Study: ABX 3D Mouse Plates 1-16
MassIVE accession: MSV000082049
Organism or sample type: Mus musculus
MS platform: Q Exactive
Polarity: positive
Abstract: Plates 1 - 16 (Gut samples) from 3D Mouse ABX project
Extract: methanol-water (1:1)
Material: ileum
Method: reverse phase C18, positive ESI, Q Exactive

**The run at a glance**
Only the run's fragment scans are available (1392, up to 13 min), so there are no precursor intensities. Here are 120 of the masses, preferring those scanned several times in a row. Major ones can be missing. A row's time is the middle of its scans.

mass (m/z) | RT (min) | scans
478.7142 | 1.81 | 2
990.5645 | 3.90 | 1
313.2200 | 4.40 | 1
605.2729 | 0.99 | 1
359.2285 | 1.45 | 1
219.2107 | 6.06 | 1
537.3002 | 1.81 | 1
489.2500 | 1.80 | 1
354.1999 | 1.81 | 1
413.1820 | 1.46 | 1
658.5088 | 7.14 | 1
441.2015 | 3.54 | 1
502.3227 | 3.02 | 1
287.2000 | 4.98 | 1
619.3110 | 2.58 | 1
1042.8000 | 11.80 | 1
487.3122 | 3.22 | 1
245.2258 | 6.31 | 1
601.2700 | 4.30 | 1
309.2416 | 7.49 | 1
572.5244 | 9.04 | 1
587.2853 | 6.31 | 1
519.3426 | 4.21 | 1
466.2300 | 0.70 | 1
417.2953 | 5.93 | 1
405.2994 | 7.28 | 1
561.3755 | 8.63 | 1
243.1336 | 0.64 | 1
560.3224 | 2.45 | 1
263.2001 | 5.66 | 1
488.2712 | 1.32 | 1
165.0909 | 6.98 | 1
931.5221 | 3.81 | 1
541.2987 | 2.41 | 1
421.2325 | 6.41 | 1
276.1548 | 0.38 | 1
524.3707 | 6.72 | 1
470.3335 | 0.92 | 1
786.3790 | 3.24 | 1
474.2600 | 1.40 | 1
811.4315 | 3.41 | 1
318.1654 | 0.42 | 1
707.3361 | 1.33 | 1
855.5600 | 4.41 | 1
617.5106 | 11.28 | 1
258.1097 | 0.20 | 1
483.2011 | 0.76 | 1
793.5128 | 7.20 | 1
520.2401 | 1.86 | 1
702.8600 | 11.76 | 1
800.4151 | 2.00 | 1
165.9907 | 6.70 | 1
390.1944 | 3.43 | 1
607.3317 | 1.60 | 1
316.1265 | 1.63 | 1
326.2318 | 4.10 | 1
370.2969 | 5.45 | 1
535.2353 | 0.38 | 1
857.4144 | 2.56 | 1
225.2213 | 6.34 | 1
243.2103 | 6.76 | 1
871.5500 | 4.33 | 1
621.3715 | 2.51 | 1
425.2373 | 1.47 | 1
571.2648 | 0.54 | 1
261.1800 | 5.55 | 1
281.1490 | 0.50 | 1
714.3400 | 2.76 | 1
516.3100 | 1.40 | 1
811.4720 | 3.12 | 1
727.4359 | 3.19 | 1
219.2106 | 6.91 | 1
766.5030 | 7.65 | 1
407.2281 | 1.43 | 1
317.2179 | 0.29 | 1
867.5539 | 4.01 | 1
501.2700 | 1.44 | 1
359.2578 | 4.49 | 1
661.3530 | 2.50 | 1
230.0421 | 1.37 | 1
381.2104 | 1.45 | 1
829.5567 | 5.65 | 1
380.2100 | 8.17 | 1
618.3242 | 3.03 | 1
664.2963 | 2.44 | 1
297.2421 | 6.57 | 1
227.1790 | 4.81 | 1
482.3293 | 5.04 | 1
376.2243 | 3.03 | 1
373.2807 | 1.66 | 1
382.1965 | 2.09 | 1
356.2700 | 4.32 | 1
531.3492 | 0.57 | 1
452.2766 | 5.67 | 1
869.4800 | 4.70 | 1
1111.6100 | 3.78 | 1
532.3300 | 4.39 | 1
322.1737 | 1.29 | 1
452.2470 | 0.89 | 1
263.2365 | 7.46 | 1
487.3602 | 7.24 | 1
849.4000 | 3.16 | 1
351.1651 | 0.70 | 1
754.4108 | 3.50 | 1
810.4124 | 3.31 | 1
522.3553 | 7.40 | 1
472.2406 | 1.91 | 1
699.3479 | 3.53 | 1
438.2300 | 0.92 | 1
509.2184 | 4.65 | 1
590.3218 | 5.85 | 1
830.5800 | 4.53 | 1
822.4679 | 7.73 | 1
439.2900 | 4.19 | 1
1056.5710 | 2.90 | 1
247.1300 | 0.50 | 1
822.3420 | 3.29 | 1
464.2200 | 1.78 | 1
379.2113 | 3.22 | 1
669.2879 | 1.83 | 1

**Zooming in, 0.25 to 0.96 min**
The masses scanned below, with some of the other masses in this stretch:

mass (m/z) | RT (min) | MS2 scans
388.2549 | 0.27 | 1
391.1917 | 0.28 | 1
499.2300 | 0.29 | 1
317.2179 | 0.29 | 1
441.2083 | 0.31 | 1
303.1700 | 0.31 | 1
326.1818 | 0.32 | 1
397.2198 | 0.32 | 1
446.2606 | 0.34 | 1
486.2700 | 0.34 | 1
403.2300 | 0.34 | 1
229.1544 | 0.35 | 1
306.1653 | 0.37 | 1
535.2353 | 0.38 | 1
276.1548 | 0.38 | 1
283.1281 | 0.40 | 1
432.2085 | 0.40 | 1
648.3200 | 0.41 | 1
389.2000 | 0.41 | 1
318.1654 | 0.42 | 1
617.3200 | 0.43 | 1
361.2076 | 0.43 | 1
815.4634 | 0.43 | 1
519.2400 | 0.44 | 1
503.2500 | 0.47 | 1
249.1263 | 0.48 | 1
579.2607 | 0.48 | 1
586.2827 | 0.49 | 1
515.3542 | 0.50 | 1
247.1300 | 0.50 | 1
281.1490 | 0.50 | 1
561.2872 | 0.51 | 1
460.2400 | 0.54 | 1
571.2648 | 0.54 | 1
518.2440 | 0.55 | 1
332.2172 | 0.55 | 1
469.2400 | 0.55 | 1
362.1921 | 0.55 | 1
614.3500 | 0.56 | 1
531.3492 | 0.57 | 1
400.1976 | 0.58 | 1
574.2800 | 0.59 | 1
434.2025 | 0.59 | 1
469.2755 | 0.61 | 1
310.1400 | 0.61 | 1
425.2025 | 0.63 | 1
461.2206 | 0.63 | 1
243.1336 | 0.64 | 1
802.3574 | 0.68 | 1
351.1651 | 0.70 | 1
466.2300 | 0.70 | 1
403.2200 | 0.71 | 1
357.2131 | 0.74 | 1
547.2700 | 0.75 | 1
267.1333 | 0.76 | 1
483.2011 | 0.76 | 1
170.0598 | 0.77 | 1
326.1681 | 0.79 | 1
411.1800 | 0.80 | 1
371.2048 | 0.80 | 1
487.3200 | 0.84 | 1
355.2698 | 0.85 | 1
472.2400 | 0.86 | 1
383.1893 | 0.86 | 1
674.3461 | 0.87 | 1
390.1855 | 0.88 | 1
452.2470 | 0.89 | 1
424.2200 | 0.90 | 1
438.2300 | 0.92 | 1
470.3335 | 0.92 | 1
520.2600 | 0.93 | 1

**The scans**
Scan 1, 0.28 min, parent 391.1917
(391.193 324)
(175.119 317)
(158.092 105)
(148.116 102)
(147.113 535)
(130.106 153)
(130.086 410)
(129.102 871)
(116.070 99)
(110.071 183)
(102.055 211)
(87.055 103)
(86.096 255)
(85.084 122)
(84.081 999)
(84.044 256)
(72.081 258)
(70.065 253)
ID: Fragments with one fitting formula: 158.092 C6H12N3O2+, 147.113 C6H15N2O2+, 130.086 C6H12NO2+, 116.070 C5H10NO2+, 110.071 C5H8N3+, 102.055 C4H8NO2+, 87.055 C3H7N2O+, 86.096 C5H12N+, 84.081 C5H10N+, 84.044 C4H6NO+, 72.081 C4H10N+, 70.065 C4H8N+. Commonly read as 110.071 (histidine immonium), 86.096 (leucine or isoleucine immonium), 84.081 (lysine or pipecolate immonium), though other structures fit.

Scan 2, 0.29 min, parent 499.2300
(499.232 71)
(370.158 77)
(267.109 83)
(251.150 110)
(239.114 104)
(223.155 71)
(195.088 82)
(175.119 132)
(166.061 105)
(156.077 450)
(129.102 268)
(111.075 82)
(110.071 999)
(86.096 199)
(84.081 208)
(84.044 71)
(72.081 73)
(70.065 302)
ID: Fragments with one fitting formula: 156.077 C6H10N3O2+, 110.071 C5H8N3+, 86.096 C5H12N+, 84.081 C5H10N+, 84.044 C4H6NO+, 72.081 C4H10N+, 70.065 C4H8N+. Commonly read as 110.071 (histidine immonium), 86.096 (leucine or isoleucine immonium), 84.081 (lysine or pipecolate immonium), though other structures fit.

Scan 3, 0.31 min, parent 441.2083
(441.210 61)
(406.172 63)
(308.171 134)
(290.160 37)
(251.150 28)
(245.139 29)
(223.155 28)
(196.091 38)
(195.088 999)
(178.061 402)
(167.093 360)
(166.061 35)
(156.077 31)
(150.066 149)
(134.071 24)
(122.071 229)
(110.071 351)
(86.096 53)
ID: Ion C18H29N6O7+, likely [M+H]+ of C18H28N6O7; structure open. Class: Polypeptides.
Fragment ions:
- 441.210 precursor
- 406.172 C18H24N5O6+
- 195.088 C8H11N4O2+
- 178.061 C8H8N3O2+
- 167.093 C7H11N4O+
- 150.066 C7H8N3O+
- 122.071 C6H8N3+
- 110.071 C5H8N3+
- 86.096 C5H12N+
Candidates for C18H28N6O7 [M+H]+, with the chance of each:
- CC(C)CC(NC(=O)C(Cc1cnc[nH]1)NC(=O)CN)C(=O)NC(CC(=O)O)C(=O)O (in silico) 8%
- CCC(C)C(NC(=O)C(Cc1cnc[nH]1)NC(=O)CN)C(=O)NC(CC(=O)O)C(=O)O (in silico) 6%
- other 86%

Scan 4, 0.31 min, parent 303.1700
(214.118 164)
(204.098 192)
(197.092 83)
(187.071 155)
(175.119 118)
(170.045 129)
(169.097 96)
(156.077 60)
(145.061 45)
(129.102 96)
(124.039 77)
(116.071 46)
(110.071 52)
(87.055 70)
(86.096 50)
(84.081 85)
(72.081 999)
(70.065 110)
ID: Fragments with one fitting formula: 169.097 C8H13N2O2+, 124.039 C6H6NO2+, 110.071 C5H8N3+, 87.055 C3H7N2O+, 86.096 C5H12N+, 84.081 C5H10N+, 72.081 C4H10N+, 70.065 C4H8N+. Candidate ion formulas, none certain: C17H23N2O3+, score 0.13. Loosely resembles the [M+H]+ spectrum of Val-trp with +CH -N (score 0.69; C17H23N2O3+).

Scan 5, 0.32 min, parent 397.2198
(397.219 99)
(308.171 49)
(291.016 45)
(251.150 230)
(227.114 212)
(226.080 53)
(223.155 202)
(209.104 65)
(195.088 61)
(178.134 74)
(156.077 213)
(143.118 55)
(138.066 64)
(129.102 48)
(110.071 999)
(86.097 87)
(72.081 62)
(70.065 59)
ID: [M+H]+ of C17H28N6O5; a weak lead is CC(C)CC(NC(=O)C(N)Cc1cnc[nH]1)C(=O)NC(CCC(N)=O)C(=O)O or something close to it. Class: Polypeptides.
Fragment ions:
- 397.219 precursor
- 308.171 C14H22N5O3+
- 251.150 C12H19N4O2+
- 227.114 C9H15N4O3+
- 223.155 C11H19N4O+
- 209.104 C9H13N4O2+
- 195.088 C8H11N4O2+
- 178.134 C10H16N3+
- 156.077 C6H10N3O2+
- 143.118 C7H15N2O+
- 138.066 C6H8N3O+
- 110.071 C5H8N3+
- 86.097 C5H12N+
- 72.081 C4H10N+
- 70.065 C4H8N+
Candidates for C17H28N6O5 [M+H]+, with the chance of each:
- CC(C)CC(NC(=O)C(N)Cc1cnc[nH]1)C(=O)NC(CCC(N)=O)C(=O)O 6%
- CCC(C)C(NC(=O)C(N)Cc1cnc[nH]1)C(=O)NC(CCC(N)=O)C(=O)O 4%
- other 90%

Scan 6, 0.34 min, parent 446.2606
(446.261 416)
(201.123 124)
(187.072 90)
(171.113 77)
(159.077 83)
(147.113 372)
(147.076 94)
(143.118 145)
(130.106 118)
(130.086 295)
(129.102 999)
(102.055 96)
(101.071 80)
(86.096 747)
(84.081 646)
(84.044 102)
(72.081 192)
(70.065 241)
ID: Ion C19H36N5O7+, likely [M+H]+ of C19H35N5O7; structure open.
Fragment ions:
- 446.261 precursor
- 201.123 C9H17N2O3+
- 187.072 C7H11N2O4+
- 171.113 C8H15N2O2+
- 159.077 C6H11N2O3+
- 147.113 C6H15N2O2+
- 147.076 C5H11N2O3+
- 143.118 C7H15N2O+
- 130.086 C6H12NO2+
- 102.055 C4H8NO2+
- 101.071 C4H9N2O+
- 86.096 C5H12N+
- 84.081 C5H10N+
- 84.044 C4H6NO+
- 72.081 C4H10N+
- 70.065 C4H8N+

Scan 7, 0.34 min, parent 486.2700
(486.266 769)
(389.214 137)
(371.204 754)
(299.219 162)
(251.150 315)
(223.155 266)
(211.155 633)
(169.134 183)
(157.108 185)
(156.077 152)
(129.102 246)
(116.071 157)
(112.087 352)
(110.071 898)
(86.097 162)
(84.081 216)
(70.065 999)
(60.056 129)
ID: Fragments with one fitting formula: 169.134 C9H17N2O+, 157.108 C6H13N4O+, 156.077 C6H10N3O2+, 116.071 C5H10NO2+, 112.087 C5H10N3+, 110.071 C5H8N3+, 86.097 C5H12N+, 84.081 C5H10N+, 70.065 C4H8N+. Commonly read as 110.071 (histidine immonium), 86.097 (leucine or isoleucine immonium), 84.081 (lysine or pipecolate immonium), though other structures fit.

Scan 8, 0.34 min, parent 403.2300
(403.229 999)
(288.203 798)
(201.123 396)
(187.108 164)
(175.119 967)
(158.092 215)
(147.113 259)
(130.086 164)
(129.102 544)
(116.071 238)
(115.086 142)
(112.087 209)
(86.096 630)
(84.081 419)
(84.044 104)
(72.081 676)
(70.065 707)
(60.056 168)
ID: Ion C16H31N6O6+, likely [M+H]+ of C16H30N6O6; structure open. Class: Polypeptides.
Fragment ions:
- 403.229 precursor
- 288.203 C12H26N5O3+
- 201.123 C9H17N2O3+
- 187.108 C8H15N2O3+
- 175.119 C6H15N4O2+
- 158.092 C6H12N3O2+
- 147.113 C6H15N2O2+
- 130.086 C6H12NO2+
- 116.071 C5H10NO2+
- 115.086 C5H11N2O+
- 112.087 C5H10N3+
- 86.096 C5H12N+
- 84.081 C5H10N+
- 84.044 C4H6NO+
- 72.081 C4H10N+
- 70.065 C4H8N+

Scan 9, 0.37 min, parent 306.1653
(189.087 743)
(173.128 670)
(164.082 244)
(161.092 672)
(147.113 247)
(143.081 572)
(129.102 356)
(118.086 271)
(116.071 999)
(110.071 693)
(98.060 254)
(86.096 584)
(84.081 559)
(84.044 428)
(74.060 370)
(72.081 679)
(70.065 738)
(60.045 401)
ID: [M+H]+ of C12H23N3O6; a weak lead is Ser-Thr-Val, CC(C)C(NC(=O)C(NC(=O)C(N)CO)C(C)O)C(=O)O or something close to it.
Fragment ions:
- 189.087 C7H13N2O4+
- 173.128 C8H17N2O2+
- 164.082 C8H10N3O+
- 161.092 C6H13N2O3+
- 147.113 C6H15N2O2+
- 143.081 C6H11N2O2+
- 118.086 C5H12NO2+
- 116.071 C5H10NO2+
- 110.071 C5H8N3+
- 98.060 C5H8NO+
- 86.096 C5H12N+
- 84.081 C5H10N+
- 84.044 C4H6NO+
- 74.060 C3H8NO+
- 72.081 C4H10N+
- 70.065 C4H8N+
- 60.045 C2H6NO+
Candidates for C12H23N3O6 [M+H]+, with the chance of each:
- Ser-Thr-Val, CC(C)C(NC(=O)C(NC(=O)C(N)CO)C(C)O)C(=O)O 36%
- other 64%

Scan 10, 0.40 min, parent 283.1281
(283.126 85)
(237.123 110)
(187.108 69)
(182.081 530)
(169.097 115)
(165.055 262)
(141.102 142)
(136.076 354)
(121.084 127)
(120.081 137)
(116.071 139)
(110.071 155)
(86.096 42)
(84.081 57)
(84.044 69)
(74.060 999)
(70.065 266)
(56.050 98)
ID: Likely Thr-Tyr, CC(O)C(N)C(=O)NC(Cc1ccc(O)cc1)C(=O)O or a close isomer (C13H18N2O5, [M+H]+). Class: Carboxylic acids and derivatives.
Fragment ions:
- 283.126 precursor
- 237.123 C12H17N2O3+
- 187.108 C8H15N2O3+
- 182.081 C9H12NO3+
- 169.097 C8H13N2O2+
- 165.055 C9H9O3+
- 141.102 C7H13N2O+
- 136.076 C8H10NO+
- 120.081 C8H10N+
- 116.071 C5H10NO2+
- 86.096 C5H12N+
- 84.081 C5H10N+
- 84.044 C4H6NO+
- 74.060 C3H8NO+
- 70.065 C4H8N+
- 56.050 C3H6N+

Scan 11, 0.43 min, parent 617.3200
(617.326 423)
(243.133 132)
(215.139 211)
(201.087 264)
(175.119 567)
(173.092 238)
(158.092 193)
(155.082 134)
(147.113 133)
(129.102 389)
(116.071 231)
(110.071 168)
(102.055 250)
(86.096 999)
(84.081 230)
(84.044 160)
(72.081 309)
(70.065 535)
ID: Fragments with one fitting formula: 173.092 C7H13N2O3+, 158.092 C6H12N3O2+, 155.082 C7H11N2O2+, 147.113 C6H15N2O2+, 116.071 C5H10NO2+, 110.071 C5H8N3+, 102.055 C4H8NO2+, 86.096 C5H12N+, 84.081 C5H10N+, 84.044 C4H6NO+, 72.081 C4H10N+, 70.065 C4H8N+. Commonly read as 110.071 (histidine immonium), 86.096 (leucine or isoleucine immonium), 84.081 (lysine or pipecolate immonium), though other structures fit.

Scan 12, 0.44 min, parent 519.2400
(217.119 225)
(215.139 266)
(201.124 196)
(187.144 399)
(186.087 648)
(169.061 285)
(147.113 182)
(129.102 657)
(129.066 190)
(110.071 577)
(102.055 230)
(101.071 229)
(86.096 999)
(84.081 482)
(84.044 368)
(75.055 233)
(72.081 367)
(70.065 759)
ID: Ion C20H35N6O10+, likely [M+H]+ of C20H34N6O10; structure open. A better scan would help confirm this.
Fragment ions:
- 217.119 C9H17N2O4+
- 215.139 C10H19N2O3+
- 201.124 C9H17N2O3+
- 187.144 C9H19N2O2+
- 186.087 C7H12N3O3+
- 169.061 C7H9N2O3+
- 147.113 C6H15N2O2+
- 129.066 C5H9N2O2+
- 110.071 C5H8N3+
- 102.055 C4H8NO2+
- 101.071 C4H9N2O+
- 86.096 C5H12N+
- 84.081 C5H10N+
- 84.044 C4H6NO+
- 75.055 C2H7N2O+
- 72.081 C4H10N+
- 70.065 C4H8N+
Candidates for C20H34N6O10 [M+H]+, with the chance of each:
- CC(NC(=O)C(CCC(N)=O)NC(=O)C(N)CC(=O)O)C(=O)NC(C(=O)NC(CO)C(=O)O)C(C)C (in silico) 14%
- other 86%

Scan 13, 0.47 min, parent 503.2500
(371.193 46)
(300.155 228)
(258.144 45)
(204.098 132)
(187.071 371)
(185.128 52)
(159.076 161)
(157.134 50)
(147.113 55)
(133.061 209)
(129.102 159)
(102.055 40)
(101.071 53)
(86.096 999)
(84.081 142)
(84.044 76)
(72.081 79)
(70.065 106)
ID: Fragments with one fitting formula: 159.076 C6H11N2O3+, 147.113 C6H15N2O2+, 101.071 C4H9N2O+, 86.096 C5H12N+, 84.081 C5H10N+, 84.044 C4H6NO+, 72.081 C4H10N+, 70.065 C4H8N+. Commonly read as 86.096 (leucine or isoleucine immonium), though other structures fit. Candidate ion formulas, none certain: C25H35N4O7+, score 0.21.

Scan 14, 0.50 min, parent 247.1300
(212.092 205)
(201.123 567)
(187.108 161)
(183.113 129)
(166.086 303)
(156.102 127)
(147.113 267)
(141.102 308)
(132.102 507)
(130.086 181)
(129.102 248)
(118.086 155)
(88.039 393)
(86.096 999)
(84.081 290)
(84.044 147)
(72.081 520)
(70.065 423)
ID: Ion C10H19N2O5+, likely [M+H]+ of C10H18N2O5; structure open. Class: Carboxylic acids and derivatives.
Fragment ions:
- 212.092 C10H14NO4+
- 201.123 C9H17N2O3+
- 187.108 C8H15N2O3+
- 183.113 C9H15N2O2+
- 166.086 C9H12NO2+
- 156.102 C8H14NO2+
- 147.113 C6H15N2O2+
- 141.102 C7H13N2O+
- 132.102 C6H14NO2+
- 130.086 C6H12NO2+
- 118.086 C5H12NO2+
- 88.039 C3H6NO2+
- 86.096 C5H12N+
- 84.081 C5H10N+
- 84.044 C4H6NO+
- 72.081 C4H10N+
- 70.065 C4H8N+

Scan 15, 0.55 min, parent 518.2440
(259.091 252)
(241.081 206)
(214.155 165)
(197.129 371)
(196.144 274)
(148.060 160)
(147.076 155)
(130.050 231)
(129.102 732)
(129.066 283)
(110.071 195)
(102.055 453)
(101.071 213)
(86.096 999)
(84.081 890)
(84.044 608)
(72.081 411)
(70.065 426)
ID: Ion formula probably C21H36N5O10+.
Fragment ions:
- 259.091 C8H13N5O5+•
- 241.081 C10H13N2O5+
- 214.155 C10H20N3O2+
- 197.129 C10H17N2O2+
- 196.144 C10H18N3O+
- 148.060 C5H10NO4+
- 147.076 C5H11N2O3+
- 130.050 C5H8NO3+
- 129.066 C5H9N2O2+
- 110.071 C5H8N3+
- 102.055 C4H8NO2+
- 101.071 C4H9N2O+
- 86.096 C5H12N+
- 84.081 C5H10N+
- 84.044 C4H6NO+
- 72.081 C4H10N+
- 70.065 C4H8N+

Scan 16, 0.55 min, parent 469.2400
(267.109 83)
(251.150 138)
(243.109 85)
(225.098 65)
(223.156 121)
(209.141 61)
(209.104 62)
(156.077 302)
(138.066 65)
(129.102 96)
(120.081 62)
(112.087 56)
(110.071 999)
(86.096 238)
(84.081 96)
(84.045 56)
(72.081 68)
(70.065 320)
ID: Ion C20H33N6O7+, likely [M+H]+ of C20H32N6O7; structure open. Class: Polypeptides. A better scan would help confirm this.
Fragment ions:
- 267.109 C11H15N4O4+
- 251.150 C12H19N4O2+
- 243.109 C9H15N4O4+
- 225.098 C9H13N4O3+
- 223.156 C11H19N4O+
- 209.104 C9H13N4O2+
- 156.077 C6H10N3O2+
- 138.066 C6H8N3O+
- 120.081 C8H10N+
- 112.087 C5H10N3+
- 110.071 C5H8N3+
- 86.096 C5H12N+
- 84.081 C5H10N+
- 84.045 C4H6NO+
- 72.081 C4H10N+
- 70.065 C4H8N+
Candidates for C20H32N6O7 [M+H]+, with the chance of each:
- CC(C)CC(NC(=O)C(C)NC(=O)C(CCC(=O)O)NC(=O)C(N)Cc1cnc[nH]1)C(=O)O (in silico) 10%
- CCC(C)C(NC(=O)C(C)NC(=O)C(CCC(=O)O)NC(=O)C(N)Cc1cnc[nH]1)C(=O)O (in silico) 6%
- other 84%

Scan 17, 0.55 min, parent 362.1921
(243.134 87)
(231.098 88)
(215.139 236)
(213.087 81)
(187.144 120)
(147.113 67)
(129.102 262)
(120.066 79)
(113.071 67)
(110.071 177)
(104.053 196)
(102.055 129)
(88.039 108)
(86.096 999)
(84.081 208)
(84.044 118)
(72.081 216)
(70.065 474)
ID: [M+H]+ of C15H27N3O7; a weak lead is Ile-Glu-Thr, CCC(C)C(N)C(=O)NC(CCC(=O)O)C(=O)NC(C(=O)O)C(C)O or something close to it. Class: Polypeptides.
Fragment ions:
- 243.134 C11H19N2O4+
- 231.098 C9H15N2O5+
- 215.139 C10H19N2O3+
- 213.087 C9H13N2O4+
- 187.144 C9H19N2O2+
- 147.113 C6H15N2O2+
- 120.066 C4H10NO3+
- 113.071 C5H9N2O+
- 110.071 C5H8N3+
- 102.055 C4H8NO2+
- 88.039 C3H6NO2+
- 86.096 C5H12N+
- 84.081 C5H10N+
- 84.044 C4H6NO+
- 72.081 C4H10N+
- 70.065 C4H8N+
Candidates for C15H27N3O7 [M+H]+, with the chance of each:
- Ile-Glu-Thr, CCC(C)C(N)C(=O)NC(CCC(=O)O)C(=O)NC(C(=O)O)C(C)O 42%
- Leu-Glu-Thr, CC(C)CC(N)C(=O)NC(CCC(=O)O)C(=O)NC(C(=O)O)C(C)O 7%
- other 51%

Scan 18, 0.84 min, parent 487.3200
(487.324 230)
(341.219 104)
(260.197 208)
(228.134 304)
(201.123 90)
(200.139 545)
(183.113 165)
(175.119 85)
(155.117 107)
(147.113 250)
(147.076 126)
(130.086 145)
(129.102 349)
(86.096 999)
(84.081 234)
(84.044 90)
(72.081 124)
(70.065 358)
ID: Fragments with one fitting formula: 147.113 C6H15N2O2+, 147.076 C5H11N2O3+, 130.086 C6H12NO2+, 86.096 C5H12N+, 84.081 C5H10N+, 84.044 C4H6NO+, 72.081 C4H10N+, 70.065 C4H8N+. Commonly read as 86.096 (leucine or isoleucine immonium), 84.081 (lysine or pipecolate immonium), 70.065 (proline immonium), though other structures fit.

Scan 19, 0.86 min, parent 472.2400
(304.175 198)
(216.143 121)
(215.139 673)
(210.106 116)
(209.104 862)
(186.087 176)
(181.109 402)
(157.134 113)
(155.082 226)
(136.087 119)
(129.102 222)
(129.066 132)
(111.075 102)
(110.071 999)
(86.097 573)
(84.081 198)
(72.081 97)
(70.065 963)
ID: Ion C20H34N5O8+, likely [M+H]+ of C20H33N5O8; structure open. A better scan would help confirm this.
Fragment ions:
- 304.175 C14H26NO6+
- 215.139 C10H19N2O3+
- 209.104 C9H13N4O2+
- 186.087 C7H12N3O3+
- 181.109 C8H13N4O+
- 157.134 C8H17N2O+
- 155.082 C7H11N2O2+
- 136.087 C7H10N3+
- 129.066 C5H9N2O2+
- 110.071 C5H8N3+
- 86.097 C5H12N+
- 84.081 C5H10N+
- 72.081 C4H10N+
- 70.065 C4H8N+

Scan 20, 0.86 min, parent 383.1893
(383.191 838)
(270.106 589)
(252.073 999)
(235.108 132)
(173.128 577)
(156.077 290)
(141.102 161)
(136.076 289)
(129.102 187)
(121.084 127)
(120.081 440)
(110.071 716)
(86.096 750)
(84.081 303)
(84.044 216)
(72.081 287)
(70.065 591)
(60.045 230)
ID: Ion formula probably C15H28N4NaO6+.
Fragment ions:
- 383.191 precursor
- 270.106 C9H17N3NaO5+
- 235.108 C12H15N2O3+
- 173.128 C8H17N2O2+
- 156.077 C6H10N3O2+
- 141.102 C7H13N2O+
- 136.076 C8H10NO+
- 120.081 C8H10N+
- 110.071 C5H8N3+
- 86.096 C5H12N+
- 84.081 C5H10N+
- 84.044 C4H6NO+
- 72.081 C4H10N+
- 70.065 C4H8N+
- 60.045 C2H6NO+

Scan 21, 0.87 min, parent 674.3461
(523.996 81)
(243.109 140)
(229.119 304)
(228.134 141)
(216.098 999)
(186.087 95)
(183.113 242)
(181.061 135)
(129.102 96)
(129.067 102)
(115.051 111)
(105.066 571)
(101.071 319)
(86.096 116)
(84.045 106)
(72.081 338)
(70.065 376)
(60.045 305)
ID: Fragments with one fitting formula: 105.066 C3H9N2O2+, 101.071 C4H9N2O+, 86.096 C5H12N+, 84.045 C4H6NO+, 72.081 C4H10N+, 70.065 C4H8N+, 60.045 C2H6NO+. Commonly read as 70.065 (proline immonium), though other structures fit.

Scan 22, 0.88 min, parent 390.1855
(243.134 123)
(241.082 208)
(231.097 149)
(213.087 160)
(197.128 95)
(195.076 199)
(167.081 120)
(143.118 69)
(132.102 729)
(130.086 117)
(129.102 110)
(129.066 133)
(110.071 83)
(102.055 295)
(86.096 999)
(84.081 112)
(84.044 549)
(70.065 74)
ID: [M+H]+ of C16H27N3O8; a weak lead is Glu-Glu-Ile, CCC(C)C(NC(=O)C(CCC(=O)O)NC(=O)C(N)CCC(=O)O)C(=O)O or something close to it. Class: Polypeptides.
Fragment ions:
- 243.134 C11H19N2O4+
- 241.082 C10H13N2O5+
- 231.097 C9H15N2O5+
- 213.087 C9H13N2O4+
- 197.128 C10H17N2O2+
- 195.076 C9H11N2O3+
- 167.081 C8H11N2O2+
- 143.118 C7H15N2O+
- 132.102 C6H14NO2+
- 130.086 C6H12NO2+
- 129.066 C5H9N2O2+
- 110.071 C5H8N3+
- 102.055 C4H8NO2+
- 86.096 C5H12N+
- 84.081 C5H10N+
- 84.044 C4H6NO+
- 70.065 C4H8N+
Candidates for C16H27N3O8 [M+H]+, with the chance of each:
- Glu-Glu-Ile, CCC(C)C(NC(=O)C(CCC(=O)O)NC(=O)C(N)CCC(=O)O)C(=O)O 12%
- Glu-Glu-Leu, CC(C)CC(NC(=O)C(CCC(=O)O)NC(=O)C(N)CCC(=O)O)C(=O)O 8%
- other 80%

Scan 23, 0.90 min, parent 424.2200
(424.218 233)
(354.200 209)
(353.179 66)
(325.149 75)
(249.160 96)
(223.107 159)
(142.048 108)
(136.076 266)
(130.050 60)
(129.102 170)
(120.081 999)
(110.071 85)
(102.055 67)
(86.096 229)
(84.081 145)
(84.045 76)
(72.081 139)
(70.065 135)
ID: Fragments with one fitting formula: 136.076 C8H10NO+, 130.050 C5H8NO3+, 120.081 C8H10N+, 110.071 C5H8N3+, 102.055 C4H8NO2+, 86.096 C5H12N+, 84.081 C5H10N+, 84.045 C4H6NO+, 72.081 C4H10N+, 70.065 C4H8N+. Commonly read as 136.076 (tyrosine immonium), 120.081 (phenylalanine immonium), 86.096 (leucine or isoleucine immonium), though other structures fit.

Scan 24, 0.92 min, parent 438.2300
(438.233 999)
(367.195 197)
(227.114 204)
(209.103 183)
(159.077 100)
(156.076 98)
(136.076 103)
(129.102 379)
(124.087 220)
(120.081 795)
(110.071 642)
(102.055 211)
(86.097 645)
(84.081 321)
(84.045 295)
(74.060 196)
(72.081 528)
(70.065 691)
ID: Ion formula probably C18H33N5NaO6+. A better scan would help confirm this.
Fragment ions:
- 438.233 precursor
- 367.195 C15H28N4NaO5+
- 227.114 C9H15N4O3+
- 209.103 C9H13N4O2+
- 159.077 C6H11N2O3+
- 156.076 C6H10N3O2+
- 136.076 C8H10NO+
- 124.087 C6H10N3+
- 120.081 C8H10N+
- 110.071 C5H8N3+
- 102.055 C4H8NO2+
- 86.097 C5H12N+
- 84.081 C5H10N+
- 84.045 C4H6NO+
- 74.060 C3H8NO+
- 72.081 C4H10N+
- 70.065 C4H8N+

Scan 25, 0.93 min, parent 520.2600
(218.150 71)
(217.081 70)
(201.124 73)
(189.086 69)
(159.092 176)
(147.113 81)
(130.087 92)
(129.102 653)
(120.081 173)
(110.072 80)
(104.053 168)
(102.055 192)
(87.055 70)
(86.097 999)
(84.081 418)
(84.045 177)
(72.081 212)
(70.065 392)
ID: Ion C21H38N5O10+, likely [M+H]+ of C21H37N5O10; structure open. A better scan would help confirm this.
Fragment ions:
- 218.150 C9H20N3O3+
- 217.081 C8H13N2O5+
- 201.124 C9H17N2O3+
- 159.092 C10H11N2+
- 147.113 C6H15N2O2+
- 130.087 C6H12NO2+
- 120.081 C8H10N+
- 110.072 C5H8N3+
- 102.055 C4H8NO2+
- 87.055 C3H7N2O+
- 86.097 C5H12N+
- 84.081 C5H10N+
- 84.045 C4H6NO+
- 72.081 C4H10N+
- 70.065 C4H8N+
Candidates for C21H37N5O10 [M+H]+, with the chance of each:
- CC(C)CC(NC(=O)C(CCC(=O)O)NC(=O)C(NC(=O)CN)C(C)O)C(=O)NC(C(=O)O)C(C)O (in silico) 11%
- other 89%

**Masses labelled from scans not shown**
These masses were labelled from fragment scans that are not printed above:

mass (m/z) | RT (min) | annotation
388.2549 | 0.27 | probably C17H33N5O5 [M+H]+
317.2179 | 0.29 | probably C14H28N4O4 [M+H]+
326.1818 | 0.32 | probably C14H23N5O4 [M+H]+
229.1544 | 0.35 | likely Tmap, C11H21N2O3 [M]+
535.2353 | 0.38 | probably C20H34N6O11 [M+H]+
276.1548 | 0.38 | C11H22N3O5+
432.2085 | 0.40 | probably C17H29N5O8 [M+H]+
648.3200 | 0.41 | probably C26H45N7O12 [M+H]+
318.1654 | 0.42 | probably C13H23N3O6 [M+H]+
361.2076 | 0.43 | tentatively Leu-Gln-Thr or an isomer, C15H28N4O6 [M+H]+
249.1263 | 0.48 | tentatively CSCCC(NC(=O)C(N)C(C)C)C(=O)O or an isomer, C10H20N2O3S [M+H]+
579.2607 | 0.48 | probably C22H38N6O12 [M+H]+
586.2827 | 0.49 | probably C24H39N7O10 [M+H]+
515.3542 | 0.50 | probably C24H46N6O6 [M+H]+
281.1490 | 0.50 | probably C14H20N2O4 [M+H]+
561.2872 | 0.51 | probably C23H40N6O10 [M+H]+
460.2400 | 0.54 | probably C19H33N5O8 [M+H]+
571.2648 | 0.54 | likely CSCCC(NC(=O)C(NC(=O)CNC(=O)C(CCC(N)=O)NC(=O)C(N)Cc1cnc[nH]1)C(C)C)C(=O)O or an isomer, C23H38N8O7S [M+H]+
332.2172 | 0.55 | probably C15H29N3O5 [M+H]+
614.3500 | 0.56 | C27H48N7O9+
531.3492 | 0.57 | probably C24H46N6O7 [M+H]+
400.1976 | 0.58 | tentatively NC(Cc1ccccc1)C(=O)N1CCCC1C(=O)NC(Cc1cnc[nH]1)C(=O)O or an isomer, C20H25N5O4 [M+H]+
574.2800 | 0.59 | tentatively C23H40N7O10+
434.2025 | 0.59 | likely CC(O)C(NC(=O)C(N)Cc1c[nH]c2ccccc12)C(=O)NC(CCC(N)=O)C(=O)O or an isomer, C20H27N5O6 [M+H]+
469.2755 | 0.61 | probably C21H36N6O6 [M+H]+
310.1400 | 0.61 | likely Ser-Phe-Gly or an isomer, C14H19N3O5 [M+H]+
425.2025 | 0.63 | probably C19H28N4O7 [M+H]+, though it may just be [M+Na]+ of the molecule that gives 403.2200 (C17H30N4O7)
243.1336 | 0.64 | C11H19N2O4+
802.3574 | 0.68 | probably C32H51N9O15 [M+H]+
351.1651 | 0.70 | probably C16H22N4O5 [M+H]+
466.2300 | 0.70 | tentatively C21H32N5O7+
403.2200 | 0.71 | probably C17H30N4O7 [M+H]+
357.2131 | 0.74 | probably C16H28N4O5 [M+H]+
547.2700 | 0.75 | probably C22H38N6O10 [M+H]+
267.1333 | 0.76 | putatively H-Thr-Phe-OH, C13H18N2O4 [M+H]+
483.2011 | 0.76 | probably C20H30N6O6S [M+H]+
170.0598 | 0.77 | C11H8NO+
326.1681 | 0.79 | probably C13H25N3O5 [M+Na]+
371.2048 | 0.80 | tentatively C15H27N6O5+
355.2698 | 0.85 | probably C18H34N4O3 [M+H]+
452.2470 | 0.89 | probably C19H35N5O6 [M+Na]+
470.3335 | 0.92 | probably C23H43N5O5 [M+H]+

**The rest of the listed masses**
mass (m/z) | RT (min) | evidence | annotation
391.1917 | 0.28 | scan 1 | no label
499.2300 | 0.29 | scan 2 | no label
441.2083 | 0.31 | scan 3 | probably C18H28N6O7 [M+H]+
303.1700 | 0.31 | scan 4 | no label
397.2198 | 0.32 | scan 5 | tentatively CC(C)CC(NC(=O)C(N)Cc1cnc[nH]1)C(=O)NC(CCC(N)=O)C(=O)O or an isomer, C17H28N6O5 [M+H]+
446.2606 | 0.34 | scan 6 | probably C19H35N5O7 [M+H]+
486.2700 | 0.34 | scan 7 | no label
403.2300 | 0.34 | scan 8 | probably C16H30N6O6 [M+H]+
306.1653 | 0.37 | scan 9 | tentatively Ser-Thr-Val or an isomer, C12H23N3O6 [M+H]+
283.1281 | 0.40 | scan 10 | likely Thr-Tyr or an isomer, C13H18N2O5 [M+H]+
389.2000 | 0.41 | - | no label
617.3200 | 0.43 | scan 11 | no label
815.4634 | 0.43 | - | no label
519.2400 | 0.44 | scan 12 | probably C20H34N6O10 [M+H]+
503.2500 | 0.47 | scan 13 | no label
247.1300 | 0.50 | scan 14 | probably C10H18N2O5 [M+H]+
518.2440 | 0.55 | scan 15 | tentatively C21H36N5O10+
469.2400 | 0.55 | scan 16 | probably C20H32N6O7 [M+H]+
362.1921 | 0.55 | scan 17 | tentatively Ile-Glu-Thr or an isomer, C15H27N3O7 [M+H]+
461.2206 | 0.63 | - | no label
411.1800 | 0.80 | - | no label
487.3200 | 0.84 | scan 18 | no label
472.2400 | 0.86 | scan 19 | probably C20H33N5O8 [M+H]+
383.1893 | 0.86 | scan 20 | tentatively C15H28N4NaO6+
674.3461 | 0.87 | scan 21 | no label
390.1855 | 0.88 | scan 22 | tentatively Glu-Glu-Ile or an isomer, C16H27N3O8 [M+H]+
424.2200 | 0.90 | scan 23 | no label
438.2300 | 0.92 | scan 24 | tentatively C18H33N5NaO6+
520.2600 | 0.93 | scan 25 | probably C21H37N5O10 [M+H]+